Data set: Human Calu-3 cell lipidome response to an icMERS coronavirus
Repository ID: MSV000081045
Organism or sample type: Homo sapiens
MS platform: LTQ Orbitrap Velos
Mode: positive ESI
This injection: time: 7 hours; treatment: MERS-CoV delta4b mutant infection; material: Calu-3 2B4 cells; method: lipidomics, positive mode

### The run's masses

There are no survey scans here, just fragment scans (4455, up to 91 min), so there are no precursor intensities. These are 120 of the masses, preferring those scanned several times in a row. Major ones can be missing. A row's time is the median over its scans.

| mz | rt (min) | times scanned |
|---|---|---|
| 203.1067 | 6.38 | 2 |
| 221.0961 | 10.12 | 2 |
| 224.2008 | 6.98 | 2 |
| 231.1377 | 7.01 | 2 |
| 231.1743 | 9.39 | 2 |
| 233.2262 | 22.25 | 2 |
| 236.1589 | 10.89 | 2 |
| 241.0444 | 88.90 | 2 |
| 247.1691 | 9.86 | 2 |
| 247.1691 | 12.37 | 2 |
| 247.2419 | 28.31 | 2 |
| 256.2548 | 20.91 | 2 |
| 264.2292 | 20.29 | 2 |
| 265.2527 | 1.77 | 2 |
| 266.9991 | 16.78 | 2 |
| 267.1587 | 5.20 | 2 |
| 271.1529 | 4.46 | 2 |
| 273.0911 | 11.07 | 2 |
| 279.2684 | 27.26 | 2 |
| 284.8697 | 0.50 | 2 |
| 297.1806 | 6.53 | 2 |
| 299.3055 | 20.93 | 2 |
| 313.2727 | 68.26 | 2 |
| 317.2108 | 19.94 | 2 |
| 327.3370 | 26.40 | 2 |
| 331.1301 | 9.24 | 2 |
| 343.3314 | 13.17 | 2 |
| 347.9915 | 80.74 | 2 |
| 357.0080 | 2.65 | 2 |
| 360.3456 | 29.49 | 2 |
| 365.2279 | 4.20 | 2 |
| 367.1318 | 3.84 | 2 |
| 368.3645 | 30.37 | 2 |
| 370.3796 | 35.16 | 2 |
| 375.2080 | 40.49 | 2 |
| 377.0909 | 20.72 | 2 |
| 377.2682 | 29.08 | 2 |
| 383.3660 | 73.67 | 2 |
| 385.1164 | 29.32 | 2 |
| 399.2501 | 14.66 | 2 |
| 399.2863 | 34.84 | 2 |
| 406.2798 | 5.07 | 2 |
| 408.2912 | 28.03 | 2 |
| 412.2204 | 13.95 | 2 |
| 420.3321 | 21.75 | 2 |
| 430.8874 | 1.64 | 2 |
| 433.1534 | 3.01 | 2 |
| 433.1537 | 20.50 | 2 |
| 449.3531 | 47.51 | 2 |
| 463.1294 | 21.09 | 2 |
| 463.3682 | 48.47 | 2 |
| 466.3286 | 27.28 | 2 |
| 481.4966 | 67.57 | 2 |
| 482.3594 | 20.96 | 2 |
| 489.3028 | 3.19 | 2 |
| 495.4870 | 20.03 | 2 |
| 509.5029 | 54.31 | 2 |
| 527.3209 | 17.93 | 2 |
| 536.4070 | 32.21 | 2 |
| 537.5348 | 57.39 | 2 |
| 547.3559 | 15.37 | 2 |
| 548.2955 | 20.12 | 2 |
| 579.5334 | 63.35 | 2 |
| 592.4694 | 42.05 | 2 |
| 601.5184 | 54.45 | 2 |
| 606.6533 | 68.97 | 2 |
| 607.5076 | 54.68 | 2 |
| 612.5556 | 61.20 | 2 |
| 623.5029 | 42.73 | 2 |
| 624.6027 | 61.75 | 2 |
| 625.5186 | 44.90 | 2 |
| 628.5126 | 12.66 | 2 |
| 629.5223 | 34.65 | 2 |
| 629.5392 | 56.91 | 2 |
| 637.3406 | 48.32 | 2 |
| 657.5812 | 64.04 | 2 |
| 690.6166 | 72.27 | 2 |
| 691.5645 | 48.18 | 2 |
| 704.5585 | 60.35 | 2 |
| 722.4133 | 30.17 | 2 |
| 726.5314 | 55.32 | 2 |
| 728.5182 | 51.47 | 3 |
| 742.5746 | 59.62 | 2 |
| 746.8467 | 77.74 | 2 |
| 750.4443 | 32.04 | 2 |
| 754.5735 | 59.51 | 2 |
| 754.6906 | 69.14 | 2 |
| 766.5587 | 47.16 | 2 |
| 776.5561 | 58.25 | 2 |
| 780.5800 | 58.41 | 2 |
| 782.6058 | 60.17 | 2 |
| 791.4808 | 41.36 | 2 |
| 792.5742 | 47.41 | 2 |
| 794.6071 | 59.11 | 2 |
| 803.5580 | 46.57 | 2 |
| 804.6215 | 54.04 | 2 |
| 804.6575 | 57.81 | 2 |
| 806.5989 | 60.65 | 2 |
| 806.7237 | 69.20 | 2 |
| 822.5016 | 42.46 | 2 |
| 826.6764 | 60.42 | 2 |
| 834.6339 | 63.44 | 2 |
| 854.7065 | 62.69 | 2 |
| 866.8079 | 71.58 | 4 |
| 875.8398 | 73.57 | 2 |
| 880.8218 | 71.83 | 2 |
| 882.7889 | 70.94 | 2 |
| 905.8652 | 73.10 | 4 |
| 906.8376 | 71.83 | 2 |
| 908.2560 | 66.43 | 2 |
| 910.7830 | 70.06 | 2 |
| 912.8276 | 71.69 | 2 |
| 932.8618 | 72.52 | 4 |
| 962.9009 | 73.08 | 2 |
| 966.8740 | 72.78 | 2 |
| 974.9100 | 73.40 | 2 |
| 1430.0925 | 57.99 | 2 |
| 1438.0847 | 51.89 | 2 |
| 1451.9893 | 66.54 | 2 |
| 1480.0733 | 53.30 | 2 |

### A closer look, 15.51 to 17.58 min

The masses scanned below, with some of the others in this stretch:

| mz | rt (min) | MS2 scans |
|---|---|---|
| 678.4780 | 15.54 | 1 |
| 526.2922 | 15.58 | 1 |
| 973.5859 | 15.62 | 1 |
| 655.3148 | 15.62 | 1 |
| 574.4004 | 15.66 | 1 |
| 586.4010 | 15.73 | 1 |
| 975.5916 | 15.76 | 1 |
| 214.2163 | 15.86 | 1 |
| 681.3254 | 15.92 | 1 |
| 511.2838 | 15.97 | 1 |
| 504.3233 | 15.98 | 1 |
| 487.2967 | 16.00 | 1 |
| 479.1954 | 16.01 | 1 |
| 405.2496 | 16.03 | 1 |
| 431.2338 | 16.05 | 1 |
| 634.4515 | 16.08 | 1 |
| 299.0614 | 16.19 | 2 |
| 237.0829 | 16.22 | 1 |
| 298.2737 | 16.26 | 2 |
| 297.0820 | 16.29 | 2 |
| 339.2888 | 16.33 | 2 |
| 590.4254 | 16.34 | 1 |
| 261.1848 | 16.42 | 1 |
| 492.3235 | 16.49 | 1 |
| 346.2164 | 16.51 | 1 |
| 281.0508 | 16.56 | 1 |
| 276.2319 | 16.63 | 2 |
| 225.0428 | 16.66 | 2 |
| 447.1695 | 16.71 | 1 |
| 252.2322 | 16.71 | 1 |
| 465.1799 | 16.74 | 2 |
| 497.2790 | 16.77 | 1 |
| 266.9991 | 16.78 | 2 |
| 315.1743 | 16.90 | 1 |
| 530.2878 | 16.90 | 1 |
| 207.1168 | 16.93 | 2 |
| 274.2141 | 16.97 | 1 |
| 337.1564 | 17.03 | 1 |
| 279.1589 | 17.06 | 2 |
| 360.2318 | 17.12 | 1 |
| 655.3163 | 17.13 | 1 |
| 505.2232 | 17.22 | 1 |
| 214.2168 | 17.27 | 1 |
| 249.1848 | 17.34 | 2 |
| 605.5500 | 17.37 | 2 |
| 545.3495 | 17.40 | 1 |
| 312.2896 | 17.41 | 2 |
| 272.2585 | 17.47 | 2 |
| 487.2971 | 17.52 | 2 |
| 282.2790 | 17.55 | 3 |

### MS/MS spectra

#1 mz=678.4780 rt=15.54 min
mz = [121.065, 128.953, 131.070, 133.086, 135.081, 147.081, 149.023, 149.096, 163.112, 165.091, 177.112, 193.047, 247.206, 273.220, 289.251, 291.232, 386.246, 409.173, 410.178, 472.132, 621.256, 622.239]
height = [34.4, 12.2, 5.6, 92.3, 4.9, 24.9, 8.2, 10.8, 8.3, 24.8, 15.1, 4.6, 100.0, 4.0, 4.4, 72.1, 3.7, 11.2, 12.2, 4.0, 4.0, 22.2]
Tentatively CCCCCCCCCc1ccc(OCCOCCOCCOCCOCCOCCOCCOCCOCCOCCO)cc1 or a related isomer (C35H64O11, [M+NH4]+). (p = 0.52). Class: Phenol ethers.
Structure candidates for C35H64O11 [M+NH4]+, most likely first: 34% CCCCCCCCCc1ccc(OCCOCCOCCOCCOCCOCCOCCOCCOCCOCCO)cc1; 6% CC(C)CC(C)CC(C)c1ccc(OCCOCCOCCOCCOCCOCCOCCOCCOCCOCCO)cc1; 6% CCC(C)CCC(CC)c1ccc(OCCOCCOCCOCCOCCOCCOCCOCCOCCOCCO)cc1; 4% CCCCCCC(C)(C)c1ccc(OCCOCCOCCOCCOCCOCCOCCOCCOCCOCCO)cc1; 3% CC(C)CCCCCCc1ccc(OCCOCCOCCOCCOCCOCCOCCOCCOCCOCCO)cc1; 47% not listed
Peaks: 121.065 = C8H9O+; 131.070 = C6H11O3+; 133.086 = C6H13O3+; 135.081 = C9H11O+; 147.081 = C10H11O+; 149.023 = C8H5O3+; 149.096 = C10H13O+; 163.112 = C11H15O+; 165.091 = C10H13O2+; 177.112 = C8H17O4+; 247.206 = C17H27O+; 291.232 = C19H31O2+

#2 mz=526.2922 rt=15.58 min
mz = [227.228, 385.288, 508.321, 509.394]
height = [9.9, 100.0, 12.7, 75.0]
Ion formula probably C27H45NO7P+. This scan alone may not settle the call. (p = 0.70).
Peaks: 385.288 = C22H42O3P+ (C5H3NO4 lost)

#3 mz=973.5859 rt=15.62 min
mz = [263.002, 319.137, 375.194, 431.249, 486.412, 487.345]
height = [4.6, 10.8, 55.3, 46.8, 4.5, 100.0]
Ion formula probably C58H87O8P2+. This scan alone may not settle the call. (p = 0.82).
Peaks: 263.002 = C12H9O3P2+; 487.345 = C27H53O3P2+

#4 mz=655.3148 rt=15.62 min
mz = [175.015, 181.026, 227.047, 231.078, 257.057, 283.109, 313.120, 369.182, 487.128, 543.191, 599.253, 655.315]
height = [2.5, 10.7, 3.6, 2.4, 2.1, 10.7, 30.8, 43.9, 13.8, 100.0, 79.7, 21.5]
Neutral losses: C4H8 to 599.253. Candidate ion formulas, none certain: C40H44N2NaO5+, score 0.21. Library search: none.

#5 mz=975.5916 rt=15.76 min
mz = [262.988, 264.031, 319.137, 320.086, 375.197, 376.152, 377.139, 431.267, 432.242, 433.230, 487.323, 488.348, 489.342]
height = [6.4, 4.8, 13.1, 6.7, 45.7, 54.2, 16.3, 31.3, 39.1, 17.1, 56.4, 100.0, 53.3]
Ion formula probably C58H87O8P2+. The selected precursor is its M+2 isotope peak. (p = 0.69)

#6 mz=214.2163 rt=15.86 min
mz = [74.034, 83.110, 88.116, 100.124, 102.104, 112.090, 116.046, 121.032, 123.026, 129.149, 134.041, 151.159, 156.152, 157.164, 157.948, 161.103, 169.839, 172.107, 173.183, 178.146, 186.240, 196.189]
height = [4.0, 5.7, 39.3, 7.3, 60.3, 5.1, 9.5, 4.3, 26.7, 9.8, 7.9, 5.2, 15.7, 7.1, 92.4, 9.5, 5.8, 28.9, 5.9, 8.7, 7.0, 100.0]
Ion formula probably C13H28NO+.

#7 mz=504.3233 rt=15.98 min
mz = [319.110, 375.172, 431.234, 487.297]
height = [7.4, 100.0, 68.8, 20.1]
Ion formula probably C29H47NO4P+. (p = 0.59).
Structure candidates for C29H43O4P [M+NH4]+, most likely first: 47% CC(C)(C)c1cc2c(c(C(C)(C)C)c1)OP(=O)(O)Oc1c(cc(C(C)(C)C)cc1C(C)(C)C)C2; 53% not listed
Peaks: 319.110 = C17H20O4P+ (C12H27N lost); 375.172 = C21H28O4P+ (C8H19N lost); 431.234 = C25H36O4P+ (C4H11N lost); 487.297 = C29H44O4P+ (NH3 lost)

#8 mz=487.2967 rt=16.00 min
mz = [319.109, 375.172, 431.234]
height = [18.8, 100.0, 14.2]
Tentatively CC(C)(C)c1cc2c(c(C(C)(C)C)c1)OP(=O)(O)Oc1c(cc(C(C)(C)C)cc1C(C)(C)C)C2 (C29H43O4P, [M+H]+). (p = 0.54). Class: Organic phosphoric acids and derivatives.
Structure candidates for C29H43O4P [M+H]+, most likely first: 54% CC(C)(C)c1cc2c(c(C(C)(C)C)c1)OP(=O)(O)Oc1c(cc(C(C)(C)C)cc1C(C)(C)C)C2; 4% CC(C)(C)c1ccc2c(C(C)(C)C)c1Cc1c(C(C)(C)C)ccc(c1C(C)(C)C)OP(=O)(O)O2; 4% COP1(=O)Oc2c(cc(C(C)(C)C)cc2C(C)(C)C)-c2cc(C(C)(C)C)cc(C(C)(C)C)c2O1; 4% CC(C)(C)c1cc2c(c(C(C)(C)C)c1)Cc1c(cc(C(C)(C)C)cc1C(C)(C)C)OP(=O)(O)O2; 34% not listed
Peaks: 319.109 = C17H20O4P+ (C12H24 lost); 375.172 = C21H28O4P+ (C8H16 lost); 431.234 = C25H36O4P+ (C4H8 lost)

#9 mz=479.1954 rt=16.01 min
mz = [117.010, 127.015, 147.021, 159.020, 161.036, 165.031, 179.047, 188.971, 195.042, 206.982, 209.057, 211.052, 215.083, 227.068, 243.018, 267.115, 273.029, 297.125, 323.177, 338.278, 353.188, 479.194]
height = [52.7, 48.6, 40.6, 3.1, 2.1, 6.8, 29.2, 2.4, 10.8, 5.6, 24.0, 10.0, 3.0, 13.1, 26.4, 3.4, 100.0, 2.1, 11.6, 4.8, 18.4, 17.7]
C21H37O8P2+; most likely C21H36O8P2 as [M+H]+. No structure assigned. (p = 0.81).
Structure candidates for C21H36O8P2 [M+H]+, most likely first: 13% COP(=O)(OC)OCC1(CO)COP(Oc2ccc(C(C)(C)C)cc2C(C)(C)C)OC1 (in silico); 87% not listed
Peaks: 127.015 = C2H8O4P+; 147.021 = C5H8O3P+; 165.031 = C5H10O4P+; 179.047 = C6H12O4P+; 195.042 = C6H12O5P+; 206.982 = C2H9O7P2+; 209.057 = C7H14O5P+; 211.052 = C10H12O3P+; 243.018 = C6H13O6P2+; 273.029 = C7H15O7P2+; 323.177 = C18H28O3P+ (C3H9O5P lost); 353.188 = C19H30O4P+ (C2H7O4P lost); 479.194 = C21H37O8P2+ precursor

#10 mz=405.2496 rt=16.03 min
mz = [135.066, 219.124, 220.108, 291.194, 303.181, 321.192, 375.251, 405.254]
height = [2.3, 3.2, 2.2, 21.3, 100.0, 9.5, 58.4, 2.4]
Candidate ion formulas, none certain: C21H33N4O4+, score 0.09. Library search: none.

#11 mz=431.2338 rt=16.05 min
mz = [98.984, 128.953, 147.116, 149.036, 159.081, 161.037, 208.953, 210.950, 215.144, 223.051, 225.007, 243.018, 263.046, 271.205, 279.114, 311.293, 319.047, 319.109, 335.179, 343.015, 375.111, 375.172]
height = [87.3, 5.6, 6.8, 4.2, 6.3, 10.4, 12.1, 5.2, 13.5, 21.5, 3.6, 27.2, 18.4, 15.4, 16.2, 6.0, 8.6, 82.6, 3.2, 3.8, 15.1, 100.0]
Neutral losses: C4H8 to 375.172. By mass alone: 147.116 C11H15+. Candidate ion formulas, none certain: C25H36O4P+, score 0.23. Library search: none.

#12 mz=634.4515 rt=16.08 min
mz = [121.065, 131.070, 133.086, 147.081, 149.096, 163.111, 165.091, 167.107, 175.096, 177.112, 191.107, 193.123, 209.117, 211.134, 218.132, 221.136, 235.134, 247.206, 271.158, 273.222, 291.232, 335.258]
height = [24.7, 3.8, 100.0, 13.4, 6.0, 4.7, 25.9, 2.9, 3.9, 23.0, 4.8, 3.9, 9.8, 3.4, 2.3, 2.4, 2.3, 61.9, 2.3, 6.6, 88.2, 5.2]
Tentatively Nonoxynol-9, CCCCCCCCCc1ccc(OCCOCCOCCOCCOCCOCCOCCOCCOCCO)cc1 (C33H60O10, [M+NH4]+). (p = 0.52). Class: Phenol ethers.
Structure candidates for C33H60O10 [M+NH4]+, most likely first: 52% Nonoxynol-9, CCCCCCCCCc1ccc(OCCOCCOCCOCCOCCOCCOCCOCCOCCO)cc1; 7% CCC(C)CCC(CC)c1ccc(OCCOCCOCCOCCOCCOCCOCCOCCOCCO)cc1; 6% CCC(C)CC(C)(CC)c1ccc(OCCOCCOCCOCCOCCOCCOCCOCCOCCO)cc1; 5% CCCCCCC(C)(C)c1ccc(OCCOCCOCCOCCOCCOCCOCCOCCOCCO)cc1; 30% not listed
Peaks: 121.065 = C8H9O+; 133.086 = C6H13O3+; 147.081 = C10H11O+; 149.096 = C10H13O+; 163.111 = C11H15O+; 165.091 = C10H13O2+; 177.112 = C8H17O4+; 191.107 = C12H15O2+; 209.117 = C12H17O3+; 247.206 = C17H27O+; 273.222 = C19H29O+; 291.232 = C19H31O2+; 335.258 = C21H35O3+

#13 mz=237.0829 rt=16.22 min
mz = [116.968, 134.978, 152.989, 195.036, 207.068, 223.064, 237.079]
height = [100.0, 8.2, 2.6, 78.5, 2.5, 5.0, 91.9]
Likely inorganic or metal-containing ion. (p = 0.93)

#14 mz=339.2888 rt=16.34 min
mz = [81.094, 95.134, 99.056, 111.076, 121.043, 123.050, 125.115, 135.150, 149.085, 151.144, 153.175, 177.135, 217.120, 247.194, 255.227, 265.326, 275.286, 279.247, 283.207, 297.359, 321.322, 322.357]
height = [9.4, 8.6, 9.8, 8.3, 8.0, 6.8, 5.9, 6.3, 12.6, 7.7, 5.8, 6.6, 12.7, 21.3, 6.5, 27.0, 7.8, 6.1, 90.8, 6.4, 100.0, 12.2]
Composition C21H39O3+; not identified further. This scan alone may not settle the call. Some main peaks are unassigned, so the spectrum may be mixed.

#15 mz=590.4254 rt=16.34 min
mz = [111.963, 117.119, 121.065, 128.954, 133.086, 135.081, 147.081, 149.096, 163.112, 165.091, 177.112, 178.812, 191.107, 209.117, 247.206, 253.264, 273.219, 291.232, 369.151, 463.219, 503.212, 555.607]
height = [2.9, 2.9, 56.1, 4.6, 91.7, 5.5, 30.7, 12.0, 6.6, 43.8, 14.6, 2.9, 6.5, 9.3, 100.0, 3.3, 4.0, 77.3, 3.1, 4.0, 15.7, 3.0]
Tentatively CCCCCCCCCc1ccc(OCCOCCOCCOCCOCCOCCOCCOCCO)cc1 or a related isomer (C31H56O9, [M+NH4]+). (p = 0.52).
Structure candidates for C31H56O9 [M+NH4]+, most likely first: 48% CCCCCCCCCc1ccc(OCCOCCOCCOCCOCCOCCOCCOCCO)cc1; 4% CCC(C)CCC(CC)c1ccc(OCCOCCOCCOCCOCCOCCOCCOCCO)cc1; 4% CCCCCCC(C)(C)c1ccc(OCCOCCOCCOCCOCCOCCOCCOCCO)cc1; 3% CCCCC(CCCC)c1ccc(OCCOCCOCCOCCOCCOCCOCCOCCO)cc1; 41% not listed
Peaks: 121.065 = C8H9O+; 135.081 = C9H11O+; 147.081 = C10H11O+; 149.096 = C10H13O+; 163.112 = C11H15O+; 165.091 = C10H13O2+; 191.107 = C12H15O2+; 209.117 = C12H17O3+; 247.206 = C17H27O+; 291.232 = C19H31O2+

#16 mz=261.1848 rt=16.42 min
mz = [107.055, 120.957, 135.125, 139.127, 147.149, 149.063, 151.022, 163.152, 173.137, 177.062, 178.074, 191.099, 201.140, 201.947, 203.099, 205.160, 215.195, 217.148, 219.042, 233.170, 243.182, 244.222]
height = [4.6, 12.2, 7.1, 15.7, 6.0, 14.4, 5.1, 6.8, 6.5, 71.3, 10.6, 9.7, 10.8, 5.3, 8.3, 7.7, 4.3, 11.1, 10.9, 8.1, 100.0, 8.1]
Composition C17H25O2+; not identified further. This scan alone may not settle the call. Some main peaks are unassigned, so the spectrum may be mixed.

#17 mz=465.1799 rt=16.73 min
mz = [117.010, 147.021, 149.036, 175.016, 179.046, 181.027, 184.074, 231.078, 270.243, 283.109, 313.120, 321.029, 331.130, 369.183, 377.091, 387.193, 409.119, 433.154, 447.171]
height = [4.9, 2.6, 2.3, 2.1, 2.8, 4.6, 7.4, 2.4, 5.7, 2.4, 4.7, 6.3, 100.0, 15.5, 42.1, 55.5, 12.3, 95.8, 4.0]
Neutral losses: CH4O to 433.154, C4H8 to 409.119. No formula scored well. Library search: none.

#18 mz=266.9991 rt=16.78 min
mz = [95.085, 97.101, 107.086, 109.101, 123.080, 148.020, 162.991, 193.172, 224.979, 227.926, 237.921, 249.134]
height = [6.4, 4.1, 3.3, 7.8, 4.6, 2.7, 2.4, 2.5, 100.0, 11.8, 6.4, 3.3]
No formula scored well. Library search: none.

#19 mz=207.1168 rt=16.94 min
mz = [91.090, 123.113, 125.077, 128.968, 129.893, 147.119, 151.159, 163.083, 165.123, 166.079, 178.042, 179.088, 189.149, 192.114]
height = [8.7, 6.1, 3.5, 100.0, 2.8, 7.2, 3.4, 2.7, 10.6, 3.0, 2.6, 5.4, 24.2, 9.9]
Composition C16H15+; not identified further. This scan alone may not settle the call. Some main peaks are unassigned, so the spectrum may be mixed.

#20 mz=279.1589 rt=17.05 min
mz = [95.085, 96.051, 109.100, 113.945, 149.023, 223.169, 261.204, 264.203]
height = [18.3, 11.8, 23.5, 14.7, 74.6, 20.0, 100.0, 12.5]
Ion formula probably C16H23O4+.

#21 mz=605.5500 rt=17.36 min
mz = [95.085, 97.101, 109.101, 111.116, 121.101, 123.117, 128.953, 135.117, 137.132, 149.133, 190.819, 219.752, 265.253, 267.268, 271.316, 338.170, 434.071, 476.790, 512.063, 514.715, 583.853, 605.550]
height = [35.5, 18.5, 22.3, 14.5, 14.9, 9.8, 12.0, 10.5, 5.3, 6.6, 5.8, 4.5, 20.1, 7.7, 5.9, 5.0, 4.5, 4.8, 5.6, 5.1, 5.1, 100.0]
C39H73O4+; most likely C39H74O5 as [M+H-H2O]+. No structure assigned. (p = 0.88). Class: Glycerolipids.
Peaks: 95.085 = C7H11+; 97.101 = C7H13+; 109.101 = C8H13+; 111.116 = C8H15+; 121.101 = C9H13+; 123.117 = C9H15+; 135.117 = C10H15+; 137.132 = C10H17+; 149.133 = C11H17+; 265.253 = C18H33O+; 267.268 = C18H35O+; 605.550 = C39H73O4+ precursor

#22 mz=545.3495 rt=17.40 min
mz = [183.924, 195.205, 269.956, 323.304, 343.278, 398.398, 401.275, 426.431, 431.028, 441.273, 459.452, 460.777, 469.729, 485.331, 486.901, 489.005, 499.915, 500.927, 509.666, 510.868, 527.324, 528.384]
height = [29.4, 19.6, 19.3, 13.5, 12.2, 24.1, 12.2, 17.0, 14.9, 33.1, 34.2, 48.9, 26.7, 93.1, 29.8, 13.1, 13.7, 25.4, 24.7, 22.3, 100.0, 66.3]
Ion formula probably C31H50N2O4P+. This ion alone may not settle the call. Some main peaks are unassigned, so the spectrum may be mixed.

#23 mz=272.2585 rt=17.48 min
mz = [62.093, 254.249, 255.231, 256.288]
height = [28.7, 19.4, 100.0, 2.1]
Composition C16H34NO2+; not identified further. (p = 0.97).
Peaks: 255.231 = C16H31O2+ (NH3 lost)

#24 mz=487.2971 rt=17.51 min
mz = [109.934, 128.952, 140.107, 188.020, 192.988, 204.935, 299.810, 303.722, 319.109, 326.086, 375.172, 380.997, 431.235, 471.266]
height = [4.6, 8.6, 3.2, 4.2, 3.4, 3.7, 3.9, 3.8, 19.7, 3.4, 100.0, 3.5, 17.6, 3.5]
Tentatively CC(C)(C)c1cc2c(c(C(C)(C)C)c1)OP(=O)(O)Oc1c(cc(C(C)(C)C)cc1C(C)(C)C)C2 (C29H43O4P, [M+H]+). (p = 0.50). Class: Organic phosphoric acids and derivatives.
Structure candidates for C29H43O4P [M+H]+, most likely first: 50% CC(C)(C)c1cc2c(c(C(C)(C)C)c1)OP(=O)(O)Oc1c(cc(C(C)(C)C)cc1C(C)(C)C)C2; 4% CC(C)(C)c1ccc2c(C(C)(C)C)c1Cc1c(C(C)(C)C)ccc(c1C(C)(C)C)OP(=O)(O)O2; 4% COP1(=O)Oc2c(cc(C(C)(C)C)cc2C(C)(C)C)-c2cc(C(C)(C)C)cc(C(C)(C)C)c2O1; 4% CC(C)(C)c1cc2c(c(C(C)(C)C)c1)Cc1c(cc(C(C)(C)C)cc1C(C)(C)C)OP(=O)(O)O2; 38% not listed
Peaks: 319.109 = C17H20O4P+ (C12H24 lost); 375.172 = C21H28O4P+ (C8H16 lost); 431.235 = C25H36O4P+ (C4H8 lost)

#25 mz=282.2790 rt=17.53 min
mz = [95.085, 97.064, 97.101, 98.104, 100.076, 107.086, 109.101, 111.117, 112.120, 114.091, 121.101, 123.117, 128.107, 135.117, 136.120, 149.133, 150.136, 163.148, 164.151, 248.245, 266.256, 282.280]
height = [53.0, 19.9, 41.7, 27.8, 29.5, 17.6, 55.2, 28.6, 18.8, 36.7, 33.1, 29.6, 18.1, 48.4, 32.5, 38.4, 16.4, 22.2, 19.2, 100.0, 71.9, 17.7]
Composition C18H36NO+; not identified further. (p = 0.91).
Peaks: 95.085 = C7H11+ (C11H25NO lost); 97.064 = C6H9O+ (C12H27N lost); 97.101 = C7H13+ (C11H23NO lost); 100.076 = C5H10NO+ (C13H26 lost); 107.086 = C8H11+; 109.101 = C8H13+ (C10H23NO lost); 111.117 = C8H15+ (C10H21NO lost); 114.091 = C6H12NO+ (C12H24 lost); 121.101 = C9H13+; 123.117 = C9H15+ (C9H21NO lost); 128.107 = C7H14NO+ (C11H22 lost); 135.117 = C10H15+; 149.133 = C11H17+; 282.280 = C18H36NO+ precursor

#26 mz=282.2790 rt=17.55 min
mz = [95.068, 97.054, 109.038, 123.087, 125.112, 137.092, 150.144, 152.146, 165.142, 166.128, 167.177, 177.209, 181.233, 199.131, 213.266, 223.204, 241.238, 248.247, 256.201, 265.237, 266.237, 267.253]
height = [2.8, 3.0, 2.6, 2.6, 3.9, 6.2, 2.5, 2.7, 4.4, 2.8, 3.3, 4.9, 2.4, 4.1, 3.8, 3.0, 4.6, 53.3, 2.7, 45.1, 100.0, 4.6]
Ion formula probably C18H36NO+. Some main peaks are unassigned, so the spectrum may be mixed.

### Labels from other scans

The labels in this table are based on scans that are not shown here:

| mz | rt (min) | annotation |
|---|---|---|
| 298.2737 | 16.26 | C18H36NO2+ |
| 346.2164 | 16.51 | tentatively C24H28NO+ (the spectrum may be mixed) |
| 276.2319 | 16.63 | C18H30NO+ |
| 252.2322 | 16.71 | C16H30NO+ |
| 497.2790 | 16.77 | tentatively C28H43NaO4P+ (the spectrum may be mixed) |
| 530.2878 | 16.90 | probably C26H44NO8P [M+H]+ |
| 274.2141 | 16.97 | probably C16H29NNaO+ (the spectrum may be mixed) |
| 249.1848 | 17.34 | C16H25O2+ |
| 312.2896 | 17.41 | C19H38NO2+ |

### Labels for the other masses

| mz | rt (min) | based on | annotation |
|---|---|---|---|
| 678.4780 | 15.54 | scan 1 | tentatively CCCCCCCCCc1ccc(OCCOCCOCCOCCOCCOCCOCCOCCOCCOCCO)cc1 or an isomer, C35H64O11 [M+NH4]+, usually a lab contaminant |
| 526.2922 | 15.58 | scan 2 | tentatively C27H45NO7P+ |
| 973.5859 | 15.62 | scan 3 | tentatively C58H87O8P2+ |
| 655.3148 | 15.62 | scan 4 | no label |
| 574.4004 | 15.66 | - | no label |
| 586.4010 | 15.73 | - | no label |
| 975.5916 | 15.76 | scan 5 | perhaps an isotope peak of C58H87O8P2+ |
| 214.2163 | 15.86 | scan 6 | tentatively C13H28NO+ |
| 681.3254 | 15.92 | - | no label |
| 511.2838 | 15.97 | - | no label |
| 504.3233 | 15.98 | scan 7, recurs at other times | tentatively C29H47NO4P+ (perhaps background, or a peak's tail) |
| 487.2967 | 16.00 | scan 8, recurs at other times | tentatively CC(C)(C)c1cc2c(c(C(C)(C)C)c1)OP(=O)(O)Oc1c(cc(C(C)(C)C)cc1C(C)(C)C)C2, C29H43O4P [M+H]+, usually a lab contaminant (perhaps background, or a peak's tail) |
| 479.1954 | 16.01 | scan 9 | probably C21H36O8P2 [M+H]+ |
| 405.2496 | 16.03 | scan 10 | no label |
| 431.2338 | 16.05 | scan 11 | no label |
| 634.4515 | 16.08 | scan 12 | tentatively Nonoxynol-9, C33H60O10 [M+NH4]+, usually a lab contaminant |
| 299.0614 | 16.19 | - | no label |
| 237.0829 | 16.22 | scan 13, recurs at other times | probably an inorganic or metal-containing ion (perhaps background, or a peak's tail) |
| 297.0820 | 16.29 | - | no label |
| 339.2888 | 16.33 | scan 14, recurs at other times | probably C21H39O3+ (the spectrum may be mixed) (perhaps background, or a peak's tail) |
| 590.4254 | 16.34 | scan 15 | tentatively CCCCCCCCCc1ccc(OCCOCCOCCOCCOCCOCCOCCOCCO)cc1 or an isomer, C31H56O9 [M+NH4]+, usually a lab contaminant |
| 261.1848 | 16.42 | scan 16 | probably C17H25O2+ (the spectrum may be mixed) |
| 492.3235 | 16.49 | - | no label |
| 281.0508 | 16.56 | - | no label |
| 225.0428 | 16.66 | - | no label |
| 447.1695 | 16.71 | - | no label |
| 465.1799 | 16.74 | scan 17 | no label |
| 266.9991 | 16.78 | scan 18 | no label |
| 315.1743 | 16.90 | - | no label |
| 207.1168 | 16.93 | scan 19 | probably C16H15+ (the spectrum may be mixed) |
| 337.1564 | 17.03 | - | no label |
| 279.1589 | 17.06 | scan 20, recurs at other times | tentatively C16H23O4+ (perhaps background, or a peak's tail) |
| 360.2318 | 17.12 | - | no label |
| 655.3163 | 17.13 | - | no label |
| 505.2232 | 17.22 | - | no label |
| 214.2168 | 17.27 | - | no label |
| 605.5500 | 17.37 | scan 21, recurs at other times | probably C39H74O5 [M+H-H2O]+ (perhaps background, or a peak's tail) |
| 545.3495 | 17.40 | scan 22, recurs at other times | tentatively C31H50N2O4P+ (the spectrum may be mixed) (perhaps background, or a peak's tail) |
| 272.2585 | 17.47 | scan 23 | C16H34NO2+ |
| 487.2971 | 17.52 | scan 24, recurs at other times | tentatively CC(C)(C)c1cc2c(c(C(C)(C)C)c1)OP(=O)(O)Oc1c(cc(C(C)(C)C)cc1C(C)(C)C)C2, C29H43O4P [M+H]+, usually a lab contaminant (perhaps background, or a peak's tail) |
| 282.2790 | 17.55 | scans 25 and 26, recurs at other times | C18H36NO+ (perhaps background, or a peak's tail) |